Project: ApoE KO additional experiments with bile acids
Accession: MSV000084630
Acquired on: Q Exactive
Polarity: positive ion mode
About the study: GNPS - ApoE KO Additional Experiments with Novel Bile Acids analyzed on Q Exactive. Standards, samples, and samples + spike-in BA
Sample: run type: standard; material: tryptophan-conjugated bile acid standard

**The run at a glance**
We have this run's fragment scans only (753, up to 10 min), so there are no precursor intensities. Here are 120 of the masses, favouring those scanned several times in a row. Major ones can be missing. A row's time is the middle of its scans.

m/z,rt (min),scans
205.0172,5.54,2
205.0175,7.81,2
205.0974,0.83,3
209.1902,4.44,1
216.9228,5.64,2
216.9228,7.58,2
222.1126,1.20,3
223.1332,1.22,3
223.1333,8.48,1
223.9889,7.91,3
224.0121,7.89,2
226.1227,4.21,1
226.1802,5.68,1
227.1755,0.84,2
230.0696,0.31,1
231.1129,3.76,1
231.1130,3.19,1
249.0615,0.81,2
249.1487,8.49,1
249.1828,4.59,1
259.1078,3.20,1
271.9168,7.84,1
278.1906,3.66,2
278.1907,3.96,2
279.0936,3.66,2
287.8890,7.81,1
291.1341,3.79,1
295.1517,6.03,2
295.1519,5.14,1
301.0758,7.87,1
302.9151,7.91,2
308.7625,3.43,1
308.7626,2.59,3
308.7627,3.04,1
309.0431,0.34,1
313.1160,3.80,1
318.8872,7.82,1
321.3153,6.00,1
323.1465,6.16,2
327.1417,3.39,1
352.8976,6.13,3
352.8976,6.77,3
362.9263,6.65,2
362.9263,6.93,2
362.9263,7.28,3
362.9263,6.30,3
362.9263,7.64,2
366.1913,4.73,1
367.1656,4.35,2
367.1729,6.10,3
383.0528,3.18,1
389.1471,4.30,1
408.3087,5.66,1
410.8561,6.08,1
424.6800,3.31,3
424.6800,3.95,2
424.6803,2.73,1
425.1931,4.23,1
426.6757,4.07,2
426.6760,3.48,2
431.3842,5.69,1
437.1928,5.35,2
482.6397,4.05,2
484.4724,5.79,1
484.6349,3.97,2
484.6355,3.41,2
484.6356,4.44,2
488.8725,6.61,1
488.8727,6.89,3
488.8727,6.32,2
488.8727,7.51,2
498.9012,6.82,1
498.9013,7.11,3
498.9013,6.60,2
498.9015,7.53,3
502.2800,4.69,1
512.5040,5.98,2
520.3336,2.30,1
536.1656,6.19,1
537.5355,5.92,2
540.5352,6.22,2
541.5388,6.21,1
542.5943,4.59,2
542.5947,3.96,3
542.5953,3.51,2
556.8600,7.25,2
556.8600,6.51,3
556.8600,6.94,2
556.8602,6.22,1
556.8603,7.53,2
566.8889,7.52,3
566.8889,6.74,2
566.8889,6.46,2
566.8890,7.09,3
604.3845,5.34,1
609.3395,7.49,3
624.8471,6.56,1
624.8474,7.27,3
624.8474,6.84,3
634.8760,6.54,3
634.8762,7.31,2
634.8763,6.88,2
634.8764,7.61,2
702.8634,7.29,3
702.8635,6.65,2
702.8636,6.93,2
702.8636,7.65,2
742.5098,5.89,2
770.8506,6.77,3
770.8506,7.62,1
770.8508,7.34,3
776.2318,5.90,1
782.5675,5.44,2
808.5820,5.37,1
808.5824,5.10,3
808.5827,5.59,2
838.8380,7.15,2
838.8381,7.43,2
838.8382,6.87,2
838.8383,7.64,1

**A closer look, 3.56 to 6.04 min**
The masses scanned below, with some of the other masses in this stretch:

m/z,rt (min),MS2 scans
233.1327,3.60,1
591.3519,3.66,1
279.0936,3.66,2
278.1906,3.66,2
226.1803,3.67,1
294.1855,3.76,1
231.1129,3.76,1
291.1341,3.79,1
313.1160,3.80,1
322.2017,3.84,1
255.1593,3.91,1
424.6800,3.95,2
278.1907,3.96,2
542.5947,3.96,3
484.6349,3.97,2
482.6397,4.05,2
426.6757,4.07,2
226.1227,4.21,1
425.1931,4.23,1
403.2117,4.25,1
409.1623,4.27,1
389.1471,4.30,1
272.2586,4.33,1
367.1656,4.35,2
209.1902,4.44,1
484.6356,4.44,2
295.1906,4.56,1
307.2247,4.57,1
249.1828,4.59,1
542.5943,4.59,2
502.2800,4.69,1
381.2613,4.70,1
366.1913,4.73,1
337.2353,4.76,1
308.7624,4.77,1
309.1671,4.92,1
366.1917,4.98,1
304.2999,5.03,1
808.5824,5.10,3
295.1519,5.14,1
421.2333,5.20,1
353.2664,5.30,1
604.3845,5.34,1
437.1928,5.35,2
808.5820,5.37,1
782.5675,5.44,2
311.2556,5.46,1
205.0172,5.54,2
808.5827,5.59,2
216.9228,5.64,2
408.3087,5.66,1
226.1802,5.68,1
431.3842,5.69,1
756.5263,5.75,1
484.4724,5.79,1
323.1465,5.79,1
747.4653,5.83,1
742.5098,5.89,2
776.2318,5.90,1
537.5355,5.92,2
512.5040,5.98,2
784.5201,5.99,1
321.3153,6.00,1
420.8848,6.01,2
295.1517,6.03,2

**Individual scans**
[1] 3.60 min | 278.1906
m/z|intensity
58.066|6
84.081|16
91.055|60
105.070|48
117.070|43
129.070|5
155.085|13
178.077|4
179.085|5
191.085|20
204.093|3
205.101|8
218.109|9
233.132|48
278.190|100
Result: Composition C20H24N+; not identified further. (p = 1.00). Likely class: Dibenzocycloheptenes.
Peaks: m/z 58.066 C3H8N+; m/z 84.081 C5H10N+ (C15H14 lost); m/z 91.055 C7H7+ (C13H17N lost); m/z 105.070 C8H9+ (C12H15N lost); m/z 117.070 C9H9+ (C11H15N lost); m/z 129.070 C10H9+ (C10H15N lost); m/z 155.085 C12H11+ (C8H13N lost); m/z 179.085 C14H11+ (C6H13N lost); m/z 191.085 C15H11+ (C5H13N lost); m/z 205.101 C16H13+ (C4H11N lost); m/z 218.109 C17H14+•; m/z 278.190 C20H24N+ (precursor)

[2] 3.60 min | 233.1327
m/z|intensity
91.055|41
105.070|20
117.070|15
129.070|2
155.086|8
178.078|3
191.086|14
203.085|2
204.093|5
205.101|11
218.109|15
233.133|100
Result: Composition C18H17+; not identified further. (p = 1.00).
Peaks: m/z 91.055 C7H7+ (C11H10 lost); m/z 105.070 C8H9+ (C10H8 lost); m/z 117.070 C9H9+ (C9H8 lost); m/z 129.070 C10H9+ (C8H8 lost); m/z 155.086 C12H11+ (C6H6 lost); m/z 191.086 C15H11+ (C3H6 lost); m/z 203.085 C16H11+ (C2H6 lost); m/z 204.093 C16H12+•; m/z 205.101 C16H13+ (C2H4 lost); m/z 218.109 C17H14+•; m/z 233.133 C18H17+ (precursor)

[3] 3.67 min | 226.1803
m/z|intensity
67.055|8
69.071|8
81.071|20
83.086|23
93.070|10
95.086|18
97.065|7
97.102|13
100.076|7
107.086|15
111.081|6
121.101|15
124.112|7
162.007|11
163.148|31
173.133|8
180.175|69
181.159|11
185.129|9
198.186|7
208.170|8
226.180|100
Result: Composition C13H24NO2+; not identified further. (p = 1.00).
Candidates, with the chance of each: 13-amino-13-oxotridecanoic acid, NC(=O)CCCCCCCCCCCC(=O)O as [M+H-H2O]+ (in silico): 0.09; azacyclotetradecane-2,14-dione, O=C1CCCCCCCCCCCC(=O)N1 as [M+H]+: 0.03; 12-(methylamino)-12-oxododecanoic acid, CNC(=O)CCCCCCCCCCC(=O)O as [M+H-H2O]+: 0.03; none of these: 0.85
Peaks: m/z 67.055 C5H7+ (C8H17NO2 lost); m/z 69.071 C5H9+ (C8H15NO2 lost); m/z 81.071 C6H9+ (C7H15NO2 lost); m/z 83.086 C6H11+ (C7H13NO2 lost); m/z 93.070 C7H9+ (C6H15NO2 lost); m/z 95.086 C7H11+ (C6H13NO2 lost); m/z 97.065 C6H9O+ (C7H15NO lost); m/z 97.102 C7H13+ (C6H11NO2 lost); m/z 100.076 C5H10NO+ (C8H14O lost); m/z 107.086 C8H11+ (C5H13NO2 lost); m/z 111.081 C7H11O+ (C6H13NO lost); m/z 121.101 C9H13+ (C4H11NO2 lost); m/z 124.112 C8H14N+ (C5H10O2 lost); m/z 163.148 C12H19+ (CH5NO2 lost); m/z 173.133 C13H17+ (2 H2O + NH3 lost); m/z 180.175 C12H22N+ (CH2O2 lost); m/z 181.159 C12H21O+ (CH3NO lost); m/z 198.186 C12H24NO+ (CO lost); m/z 208.170 C13H22NO+ (H2O lost); m/z 226.180 C13H24NO2+ (precursor)

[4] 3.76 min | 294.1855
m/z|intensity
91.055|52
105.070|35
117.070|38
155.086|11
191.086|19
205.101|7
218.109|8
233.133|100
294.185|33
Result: Composition C20H24NO+; not identified further. (p = 1.00). Likely class: Dibenzocycloheptenes.
Peaks: m/z 91.055 C7H7+; m/z 105.070 C8H9+ (C12H15NO lost); m/z 117.070 C9H9+ (C11H15NO lost); m/z 155.086 C12H11+ (C8H13NO lost); m/z 191.086 C15H11+ (C5H13NO lost); m/z 205.101 C16H13+ (C4H11NO lost); m/z 233.133 C18H17+ (C2H7NO lost); m/z 294.185 C20H24NO+ (precursor)

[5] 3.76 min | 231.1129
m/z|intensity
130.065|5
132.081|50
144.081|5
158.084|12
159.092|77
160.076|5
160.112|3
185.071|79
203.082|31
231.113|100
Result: Composition C13H15N2O2+; not identified further. (p = 0.99).
Peaks: m/z 130.065 C9H8N+ (C4H7NO2 lost); m/z 132.081 C9H10N+ (C4H5NO2 lost); m/z 144.081 C10H10N+ (C3H5NO2 lost); m/z 158.084 C10H10N2+•; m/z 159.092 C10H11N2+ (C3H4O2 lost); m/z 160.076 C10H10NO+ (C3H5NO lost); m/z 160.112 C11H14N+ (C2HNO2 lost); m/z 185.071 C11H9N2O+ (C2H6O lost); m/z 203.082 C11H11N2O2+ (C2H4 lost); m/z 231.113 C13H15N2O2+ (precursor)

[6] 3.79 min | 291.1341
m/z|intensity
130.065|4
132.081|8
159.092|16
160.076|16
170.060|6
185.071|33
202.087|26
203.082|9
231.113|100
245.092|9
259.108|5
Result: C15H19N2O4+; most likely C15H18N2O4 as [M+H]+. No structure assigned. (p = 0.98). Likely class: Carboxylic acids and derivatives.
Candidates for C15H18N2O4 [M+H]+, with the chance of each: 3-hydroxybutyroyl tryptophan, CC(O)CC(=O)NC(Cc1c[nH]c2ccccc12)C(=O)O (in silico): 0.11; 2-(butanoylamino)-3-(5-hydroxy-1H-indol-3-yl)propanoic acid, CCCC(=O)NC(Cc1c[nH]c2ccc(O)cc12)C(=O)O: 0.04; none of these: 0.85
Peaks: m/z 130.065 C9H8N+ (C6H11NO4 lost); m/z 132.081 C9H10N+ (C6H9NO4 lost); m/z 159.092 C10H11N2+ (C5H8O4 lost); m/z 160.076 C10H10NO+ (C5H9NO3 lost); m/z 170.060 C11H8NO+ (C4H11NO3 lost); m/z 185.071 C11H9N2O+ (C4H10O3 lost); m/z 202.087 C12H12NO2+ (C3H7NO2 lost); m/z 203.082 C11H11N2O2+ (C4H8O2 lost); m/z 231.113 C13H15N2O2+ (C2H4O2 lost); m/z 245.092 C13H13N2O3+ (C2H6O lost); m/z 259.108 C14H15N2O3+ (CH4O lost)

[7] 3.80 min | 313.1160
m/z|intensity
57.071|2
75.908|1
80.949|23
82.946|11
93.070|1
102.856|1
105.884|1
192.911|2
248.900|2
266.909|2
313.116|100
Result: Comes out with scan 6, and together they fit one molecule, C15H18N2O4, as [M+H]+ there and [M+Na]+ here. The ion is then C15H18N2NaO4+.

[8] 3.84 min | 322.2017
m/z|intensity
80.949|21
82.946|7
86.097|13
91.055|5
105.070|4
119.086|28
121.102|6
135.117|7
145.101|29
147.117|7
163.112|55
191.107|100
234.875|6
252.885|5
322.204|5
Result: Level 2: CFA-L-isoleucine | C18H27NO4 | [M+H]+ | CCC1C=C(C(=O)NC(C(=O)O)C(C)CC)C2CCC(=O)C2C1 Could also be CCC1CC2C(=O)CCC2C(C(=O)N=C(C(=O)O)C(C)CC)C1. Compound class: Organic acids and derivatives / Carboxylic acids and derivatives.
Peaks: m/z 86.097 C5H12N+; m/z 91.055 C7H7+; m/z 105.070 C8H9+; m/z 119.086 C9H11+; m/z 121.102 C9H13+; m/z 135.117 C10H15+ (C8H13NO4 lost); m/z 145.101 C11H13+ (C7H15NO4 lost); m/z 147.117 C11H15+ (C7H13NO4 lost); m/z 163.112 C11H15O+ (C7H13NO3 lost); m/z 191.107 C12H15O2+ (C6H13NO2 lost); m/z 322.204 C18H28NO4+ (precursor)

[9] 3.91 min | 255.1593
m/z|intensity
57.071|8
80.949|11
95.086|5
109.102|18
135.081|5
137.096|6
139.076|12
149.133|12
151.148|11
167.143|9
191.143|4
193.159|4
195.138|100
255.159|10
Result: Composition C14H23O4+; not identified further. (p = 0.99).
Peaks: m/z 57.071 C4H9+ (C10H14O4 lost); m/z 95.086 C7H11+ (C7H12O4 lost); m/z 109.102 C8H13+ (C6H10O4 lost); m/z 135.081 C9H11O+ (C5H12O3 lost); m/z 137.096 C9H13O+ (C5H10O3 lost); m/z 139.076 C8H11O2+ (C6H12O2 lost); m/z 149.133 C11H17+ (C3H6O4 lost); m/z 151.148 C11H19+ (C3H4O4 lost); m/z 167.143 C11H19O+ (C3H4O3 lost); m/z 191.143 C13H19O+ (CH2O2 + H2O lost); m/z 193.159 C13H21O+ (CH2O3 lost); m/z 195.138 C12H19O2+ (C2H4O2 lost); m/z 255.159 C14H23O4+ (precursor)

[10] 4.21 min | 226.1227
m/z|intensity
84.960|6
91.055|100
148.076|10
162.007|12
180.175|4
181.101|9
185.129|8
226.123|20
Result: C15H16NO+; most likely C15H15NO as [M+H]+. No structure assigned. (p = 0.93).
Peaks: m/z 91.055 C7H7+ (C8H9NO lost); m/z 148.076 C9H10NO+ (C6H6 lost); m/z 181.101 C14H13+ (CH3NO lost); m/z 226.123 C15H16NO+ (precursor)

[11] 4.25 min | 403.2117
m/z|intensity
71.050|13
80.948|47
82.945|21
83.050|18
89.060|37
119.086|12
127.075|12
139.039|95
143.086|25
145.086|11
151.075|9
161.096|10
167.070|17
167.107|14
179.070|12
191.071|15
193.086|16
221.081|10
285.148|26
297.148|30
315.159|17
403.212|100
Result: [M+H]+ of C23H30O6; probably Citreoviridin, COc1cc(=O)oc(C=CC=CC=CC(C)=CC2(C)OC(C)C(C)(O)C2O)c1C or a near isomer. (p = 0.83).
Candidates for C23H30O6 [M+H]+, with the chance of each: Citreoviridin, COc1cc(=O)oc(C=CC=CC=CC(C)=CC2(C)OC(C)C(C)(O)C2O)c1C: 0.48; Citreoviridin 1b, COc1cc(C=CC=CC=CC(C)=CC2(C)OC(C)C(C)(O)C2O)oc(=O)c1C: 0.24; none of these: 0.28
Peaks: m/z 71.050 C4H7O+; m/z 83.050 C5H7O+; m/z 119.086 C9H11+; m/z 127.075 C7H11O2+; m/z 139.039 C7H7O3+; m/z 143.086 C11H11+; m/z 145.086 C7H13O3+; m/z 151.075 C9H11O2+; m/z 161.096 C11H13O+; m/z 167.070 C9H11O3+; m/z 167.107 C10H15O2+; m/z 179.070 C10H11O3+; m/z 191.071 C11H11O3+; m/z 193.086 C11H13O3+; m/z 221.081 C12H13O4+ (C11H18O2 lost); m/z 285.148 C18H21O3+ (C5H10O3 lost); m/z 297.148 C19H21O3+ (C4H10O3 lost); m/z 403.212 C23H31O6+ (precursor)

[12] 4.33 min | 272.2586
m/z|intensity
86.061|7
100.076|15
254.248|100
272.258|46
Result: C16H34NO2+; most likely C16H33NO2 as [M+H]+. No structure assigned. (p = 0.81).
Candidates for C16H33NO2 [M+H]+, with the chance of each: CCCCCCCCCCCCN1CCOC(O)C1 (in silico): 0.11; none of these: 0.89
Peaks: m/z 86.061 C4H8NO+ (C12H26O lost); m/z 100.076 C5H10NO+ (C11H24O lost); m/z 254.248 C16H32NO+ (H2O lost); m/z 272.258 C16H34NO2+ (precursor)

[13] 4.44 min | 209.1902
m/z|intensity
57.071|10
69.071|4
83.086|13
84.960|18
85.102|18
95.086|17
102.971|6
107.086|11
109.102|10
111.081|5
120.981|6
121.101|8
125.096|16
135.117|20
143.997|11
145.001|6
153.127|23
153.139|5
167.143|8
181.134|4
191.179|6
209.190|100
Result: Precursor ion composition C14H25O+; no structure assigned.
Peaks: m/z 57.071 C4H9+ (C10H16O lost); m/z 69.071 C5H9+ (C9H16O lost); m/z 83.086 C6H11+ (C8H14O lost); m/z 85.102 C6H13+ (C8H12O lost); m/z 95.086 C7H11+ (C7H14O lost); m/z 107.086 C8H11+ (C6H14O lost); m/z 109.102 C8H13+ (C6H12O lost); m/z 111.081 C7H11O+ (C7H14 lost); m/z 121.101 C9H13+ (C5H12O lost); m/z 125.096 C8H13O+ (C6H12 lost); m/z 135.117 C10H15+ (C4H10O lost); m/z 153.127 C10H17O+ (C4H8 lost); m/z 167.143 C11H19O+ (C3H6 lost); m/z 191.179 C14H23+ (H2O lost); m/z 209.190 C14H25O+ (precursor)

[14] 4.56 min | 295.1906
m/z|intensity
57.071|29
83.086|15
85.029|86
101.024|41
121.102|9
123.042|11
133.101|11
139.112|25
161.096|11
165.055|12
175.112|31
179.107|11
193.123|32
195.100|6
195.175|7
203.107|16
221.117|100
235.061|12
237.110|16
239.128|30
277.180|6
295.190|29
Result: C17H27O4+; most likely C17H26O4 as [M+H]+. No structure assigned. (p = 0.87).
Peaks: m/z 57.071 C4H9+; m/z 83.086 C6H11+; m/z 85.029 C4H5O2+; m/z 101.024 C4H5O3+ (C13H22O lost); m/z 121.102 C9H13+ (C8H14O4 lost); m/z 133.101 C10H13+ (C7H14O4 lost); m/z 139.112 C9H15O+ (C8H12O3 lost); m/z 161.096 C11H13O+ (C6H14O3 lost); m/z 165.055 C9H9O3+ (C8H18O lost); m/z 175.112 C12H15O+ (C5H12O3 lost); m/z 179.107 C11H15O2+ (C6H12O2 lost); m/z 193.123 C12H17O2+ (C5H10O2 lost); m/z 195.175 C13H23O+ (C4H4O3 lost); m/z 221.117 C13H17O3+ (C4H10O lost); m/z 239.128 C13H19O4+ (C4H8 lost); m/z 277.180 C17H25O3+ (H2O lost); m/z 295.190 C17H27O4+ (precursor)

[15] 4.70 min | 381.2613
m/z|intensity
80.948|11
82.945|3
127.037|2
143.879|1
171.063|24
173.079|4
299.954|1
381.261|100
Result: C20H38NaO5+; most likely C20H38O5 as [M+Na]+. No structure assigned. Another ion of the same compound would help confirm this. (p = 0.83).
Peaks: m/z 127.037 C4H8NaO3+; m/z 171.063 C6H12NaO4+; m/z 173.079 C6H14NaO4+; m/z 381.261 C20H38NaO5+ (precursor)

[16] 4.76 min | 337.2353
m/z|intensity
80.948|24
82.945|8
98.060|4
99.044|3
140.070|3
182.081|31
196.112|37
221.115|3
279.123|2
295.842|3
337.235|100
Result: Small ions: 99.044 C5H7O2+, 98.060 C5H8NO+. Formula: undetermined. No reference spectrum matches.

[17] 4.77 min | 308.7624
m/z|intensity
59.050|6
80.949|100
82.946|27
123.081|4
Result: Likely inorganic or metal-containing ion. (p = 0.80)

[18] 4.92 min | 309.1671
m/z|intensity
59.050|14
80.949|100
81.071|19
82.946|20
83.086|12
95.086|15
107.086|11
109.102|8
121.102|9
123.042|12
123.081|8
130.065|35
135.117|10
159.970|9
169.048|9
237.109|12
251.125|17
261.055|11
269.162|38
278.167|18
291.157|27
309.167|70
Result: Precursor loses H2O to 291.157. Small ions: 135.117 C10H15+, 130.065 C9H8N+, 123.081 C8H11O+, 121.102 C9H13+, 109.102 C8H13+, 107.086 C8H11+, 95.086 C7H11+. Often a marker: 130.065 (indole methylene); isomers are possible. Formula: undetermined. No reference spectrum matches.

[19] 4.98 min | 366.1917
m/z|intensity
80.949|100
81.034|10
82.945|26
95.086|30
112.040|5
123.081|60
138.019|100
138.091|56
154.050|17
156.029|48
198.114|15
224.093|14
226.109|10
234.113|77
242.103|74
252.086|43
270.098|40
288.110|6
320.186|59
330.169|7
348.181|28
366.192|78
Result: C19H28NO6+; most likely C19H27NO6 as [M+H]+. No structure assigned. (p = 0.96).
Candidates for C19H27NO6 [M+H]+, with the chance of each: Harzianic acid, CCCC=CC=CC(O)=C1C(=O)C(CC(O)(C(=O)O)C(C)C)N(C)C1=O: 0.45; none of these: 0.55
Peaks: m/z 81.034 C5H5O+; m/z 95.086 C7H11+; m/z 112.040 C5H6NO2+; m/z 123.081 C8H11O+; m/z 138.019 C6H4NO3+; m/z 138.091 C8H12NO+; m/z 154.050 C7H8NO3+; m/z 156.029 C6H6NO4+; m/z 198.114 C10H16NO3+ (C9H12O3 lost); m/z 224.093 C11H14NO4+ (C8H14O2 lost); m/z 226.109 C11H16NO4+ (C8H12O2 lost); m/z 234.113 C13H16NO3+ (C6H12O3 lost); m/z 242.103 C11H16NO5+ (C8H12O lost); m/z 252.086 C12H14NO5+ (C7H14O lost); m/z 270.098 C12H16NO6+ (C7H12 lost); m/z 320.186 C18H26NO4+ (CH2O2 lost); m/z 348.181 C19H26NO5+ (H2O lost); m/z 366.192 C19H28NO6+ (precursor)

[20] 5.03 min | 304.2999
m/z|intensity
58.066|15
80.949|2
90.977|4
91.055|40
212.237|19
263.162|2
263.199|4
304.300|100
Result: Benzododecinium, CCCCCCCCCCCC[N+](C)(C)Cc1ccccc1 or a close isomer (C21H38N, [M]+). (p = 0.95). Likely class: Benzene and substituted derivatives.
Peaks: m/z 58.066 C3H8N+; m/z 91.055 C7H7+; m/z 212.237 C14H30N+ (C7H8 lost); m/z 304.300 C21H38N+ (precursor)

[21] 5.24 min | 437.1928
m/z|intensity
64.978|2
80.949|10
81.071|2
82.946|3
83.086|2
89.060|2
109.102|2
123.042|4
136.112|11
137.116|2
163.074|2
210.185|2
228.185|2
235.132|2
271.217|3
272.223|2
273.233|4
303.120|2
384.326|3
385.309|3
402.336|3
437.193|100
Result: Small ions: 136.112 C9H14N+, 89.060 C4H9O2+, 83.086 C6H11+, 81.071 C6H9+. Formula: undetermined. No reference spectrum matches.

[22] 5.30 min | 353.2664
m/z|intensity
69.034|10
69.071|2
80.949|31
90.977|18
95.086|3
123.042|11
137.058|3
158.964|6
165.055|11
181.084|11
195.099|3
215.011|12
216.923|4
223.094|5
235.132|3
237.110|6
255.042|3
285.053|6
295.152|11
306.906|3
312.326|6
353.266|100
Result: Small ions: 95.086 C7H11+, 69.071 C5H9+. Formula: undetermined. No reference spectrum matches.

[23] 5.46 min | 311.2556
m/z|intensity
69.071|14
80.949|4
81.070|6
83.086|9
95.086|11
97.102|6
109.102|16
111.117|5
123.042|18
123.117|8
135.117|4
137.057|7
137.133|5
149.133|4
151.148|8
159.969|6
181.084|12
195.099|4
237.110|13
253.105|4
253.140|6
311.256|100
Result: Small ions: 111.117 C8H15+, 109.102 C8H13+, 97.102 C7H13+, 95.086 C7H11+, 83.086 C6H11+, 81.070 C6H9+. Formula: undetermined. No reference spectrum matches.

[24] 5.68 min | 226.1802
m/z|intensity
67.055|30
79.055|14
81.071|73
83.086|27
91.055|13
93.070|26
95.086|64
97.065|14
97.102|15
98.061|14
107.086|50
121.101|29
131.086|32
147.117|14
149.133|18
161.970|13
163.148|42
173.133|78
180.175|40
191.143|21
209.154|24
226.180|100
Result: Level 3: related to the [M+H-H2O]+ ion of Brassylic acid, O=C(O)CCCCCCCCCCCC(=O)O, with +HN -O (-0.9840 Da). That gives C13H24NO2+. Suggests O replaced by NH (such as acid to amide). The formula is firmer than the structure.
Peaks: m/z 79.055 C6H7+ (C7H17NO2 lost); m/z 81.071 C6H9+ (C7H15NO2 lost); m/z 83.086 C6H11+ (C7H13NO2 lost); m/z 91.055 C7H7+; m/z 93.070 C7H9+ (C6H15NO2 lost); m/z 95.086 C7H11+ (C6H13NO2 lost); m/z 97.065 C6H9O+ (C7H15NO lost); m/z 97.102 C7H13+ (C6H11NO2 lost); m/z 107.086 C8H11+ (C5H13NO2 lost); m/z 121.101 C9H13+ (C4H11NO2 lost); m/z 131.086 C10H11+; m/z 147.117 C11H15+; m/z 149.133 C11H17+ (C2H7NO2 lost); m/z 163.148 C12H19+ (CH5NO2 lost); m/z 173.133 C13H17+ (2 H2O + NH3 lost); m/z 180.175 C12H22N+ (CH2O2 lost); m/z 191.143 C13H19O+ (H2O + NH3 lost); m/z 209.154 C13H21O2+ (NH3 lost); m/z 226.180 C13H24NO2+ (precursor)

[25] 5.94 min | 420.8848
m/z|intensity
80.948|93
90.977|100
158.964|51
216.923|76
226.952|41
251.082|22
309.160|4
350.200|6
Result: Likely inorganic or metal-containing ion. (p = 0.80)

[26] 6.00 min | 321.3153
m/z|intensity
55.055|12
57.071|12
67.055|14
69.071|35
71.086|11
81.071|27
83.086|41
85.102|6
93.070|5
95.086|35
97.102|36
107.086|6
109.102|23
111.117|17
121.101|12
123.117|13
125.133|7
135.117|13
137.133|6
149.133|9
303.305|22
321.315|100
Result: C22H41O+; most likely C22H42O2 as [M+H-H2O]+. No structure assigned. (p = 0.86). Likely class: Fatty Acyls.
Peaks: m/z 55.055 C4H7+; m/z 57.071 C4H9+; m/z 67.055 C5H7+; m/z 69.071 C5H9+; m/z 71.086 C5H11+; m/z 81.071 C6H9+; m/z 83.086 C6H11+; m/z 85.102 C6H13+; m/z 93.070 C7H9+; m/z 95.086 C7H11+; m/z 97.102 C7H13+; m/z 107.086 C8H11+; m/z 109.102 C8H13+; m/z 111.117 C8H15+; m/z 121.101 C9H13+; m/z 123.117 C9H15+ (C13H26O lost); m/z 125.133 C9H17+ (C13H24O lost); m/z 135.117 C10H15+ (C12H26O lost); m/z 137.133 C10H17+ (C12H24O lost); m/z 149.133 C11H17+ (C11H24O lost); m/z 303.305 C22H39+ (H2O lost); m/z 321.315 C22H41O+ (precursor)

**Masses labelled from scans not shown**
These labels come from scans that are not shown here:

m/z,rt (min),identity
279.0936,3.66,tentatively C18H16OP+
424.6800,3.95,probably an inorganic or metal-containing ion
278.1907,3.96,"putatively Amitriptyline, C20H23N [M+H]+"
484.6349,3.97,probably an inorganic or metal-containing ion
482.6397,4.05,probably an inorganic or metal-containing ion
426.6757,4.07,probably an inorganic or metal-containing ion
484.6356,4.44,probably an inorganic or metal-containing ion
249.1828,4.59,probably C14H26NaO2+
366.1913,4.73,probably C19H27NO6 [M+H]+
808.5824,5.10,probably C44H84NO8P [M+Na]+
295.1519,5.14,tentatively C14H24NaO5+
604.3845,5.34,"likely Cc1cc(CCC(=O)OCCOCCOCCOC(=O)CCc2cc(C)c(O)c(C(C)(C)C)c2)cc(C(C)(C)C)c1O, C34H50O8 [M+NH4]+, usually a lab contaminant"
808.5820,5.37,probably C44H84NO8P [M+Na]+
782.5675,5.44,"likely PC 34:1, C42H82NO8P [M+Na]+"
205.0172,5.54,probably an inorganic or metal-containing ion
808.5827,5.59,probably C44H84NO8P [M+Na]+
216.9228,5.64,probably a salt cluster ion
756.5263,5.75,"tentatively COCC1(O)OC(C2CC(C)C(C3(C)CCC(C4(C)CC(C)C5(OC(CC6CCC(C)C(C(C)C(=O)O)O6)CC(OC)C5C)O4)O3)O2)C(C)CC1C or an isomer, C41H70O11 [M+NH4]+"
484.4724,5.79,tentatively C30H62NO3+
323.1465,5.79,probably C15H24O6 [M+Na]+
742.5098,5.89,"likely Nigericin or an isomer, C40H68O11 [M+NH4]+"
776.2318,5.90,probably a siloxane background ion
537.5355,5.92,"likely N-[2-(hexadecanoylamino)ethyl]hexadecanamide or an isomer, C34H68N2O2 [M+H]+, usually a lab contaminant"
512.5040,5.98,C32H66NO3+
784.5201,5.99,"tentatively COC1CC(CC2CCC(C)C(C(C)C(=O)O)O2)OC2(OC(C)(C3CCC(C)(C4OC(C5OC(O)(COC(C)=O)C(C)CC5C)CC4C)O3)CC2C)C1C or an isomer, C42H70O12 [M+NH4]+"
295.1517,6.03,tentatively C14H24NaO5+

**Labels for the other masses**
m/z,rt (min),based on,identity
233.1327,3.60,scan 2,C18H17+
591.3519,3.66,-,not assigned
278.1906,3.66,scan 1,C20H24N+
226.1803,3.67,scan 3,C13H24NO2+
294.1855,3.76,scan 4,C20H24NO+
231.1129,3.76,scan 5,C13H15N2O2+
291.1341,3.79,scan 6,probably C15H18N2O4 [M+H]+
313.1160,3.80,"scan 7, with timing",probably [M+Na]+ of the molecule that gives 291.1341 (C15H18N2O4)
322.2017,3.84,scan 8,"putatively CFA-L-isoleucine or an isomer, C18H27NO4 [M+H]+"
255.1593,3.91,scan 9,C14H23O4+
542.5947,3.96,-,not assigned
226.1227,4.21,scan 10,probably C15H15NO [M+H]+
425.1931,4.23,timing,probably [M+Na]+ of the molecule that gives 403.2117 (likely Citreoviridin or an isomer)
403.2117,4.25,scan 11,"likely Citreoviridin or an isomer, C23H30O6 [M+H]+"
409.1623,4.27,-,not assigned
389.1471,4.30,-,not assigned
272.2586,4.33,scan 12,probably C16H33NO2 [M+H]+
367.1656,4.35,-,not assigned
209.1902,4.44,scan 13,C14H25O+
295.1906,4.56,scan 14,probably C17H26O4 [M+H]+
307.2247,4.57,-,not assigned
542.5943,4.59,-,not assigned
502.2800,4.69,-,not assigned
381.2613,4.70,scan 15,probably C20H38O5 [M+Na]+
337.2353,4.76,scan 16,not assigned
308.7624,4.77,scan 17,probably an inorganic or metal-containing ion
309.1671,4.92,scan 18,not assigned
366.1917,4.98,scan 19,probably C19H27NO6 [M+H]+
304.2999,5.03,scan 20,"Benzododecinium or an isomer, C21H38N [M]+, usually a lab contaminant"
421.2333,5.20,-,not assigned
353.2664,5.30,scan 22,not assigned
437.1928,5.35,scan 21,not assigned
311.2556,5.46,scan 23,not assigned
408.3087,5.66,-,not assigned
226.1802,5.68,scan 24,C13H24NO2+
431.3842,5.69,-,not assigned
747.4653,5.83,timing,probably [M+Na]+ of the molecule that gives 742.5098 (likely Nigericin or an isomer)
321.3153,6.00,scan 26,probably C22H42O2 [M+H-H2O]+
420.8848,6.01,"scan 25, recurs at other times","probably an inorganic or metal-containing ion (perhaps background, or a peak's tail)"

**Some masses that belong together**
- At 3.79 min, 2 masses probably come from one molecule, C15H18N2O4: 291.1341 [M+H]+ and 313.1160 [M+Na]+.
- At 4.25 min, 2 masses probably come from one molecule, likely Citreoviridin or an isomer (C23H30O6): 403.2117 [M+H]+ and 425.1931 [M+Na]+.
- At 5.89 min, 2 masses probably come from one molecule, likely Nigericin or an isomer (C40H68O11): 742.5098 [M+NH4]+ and 747.4653 [M+Na]+.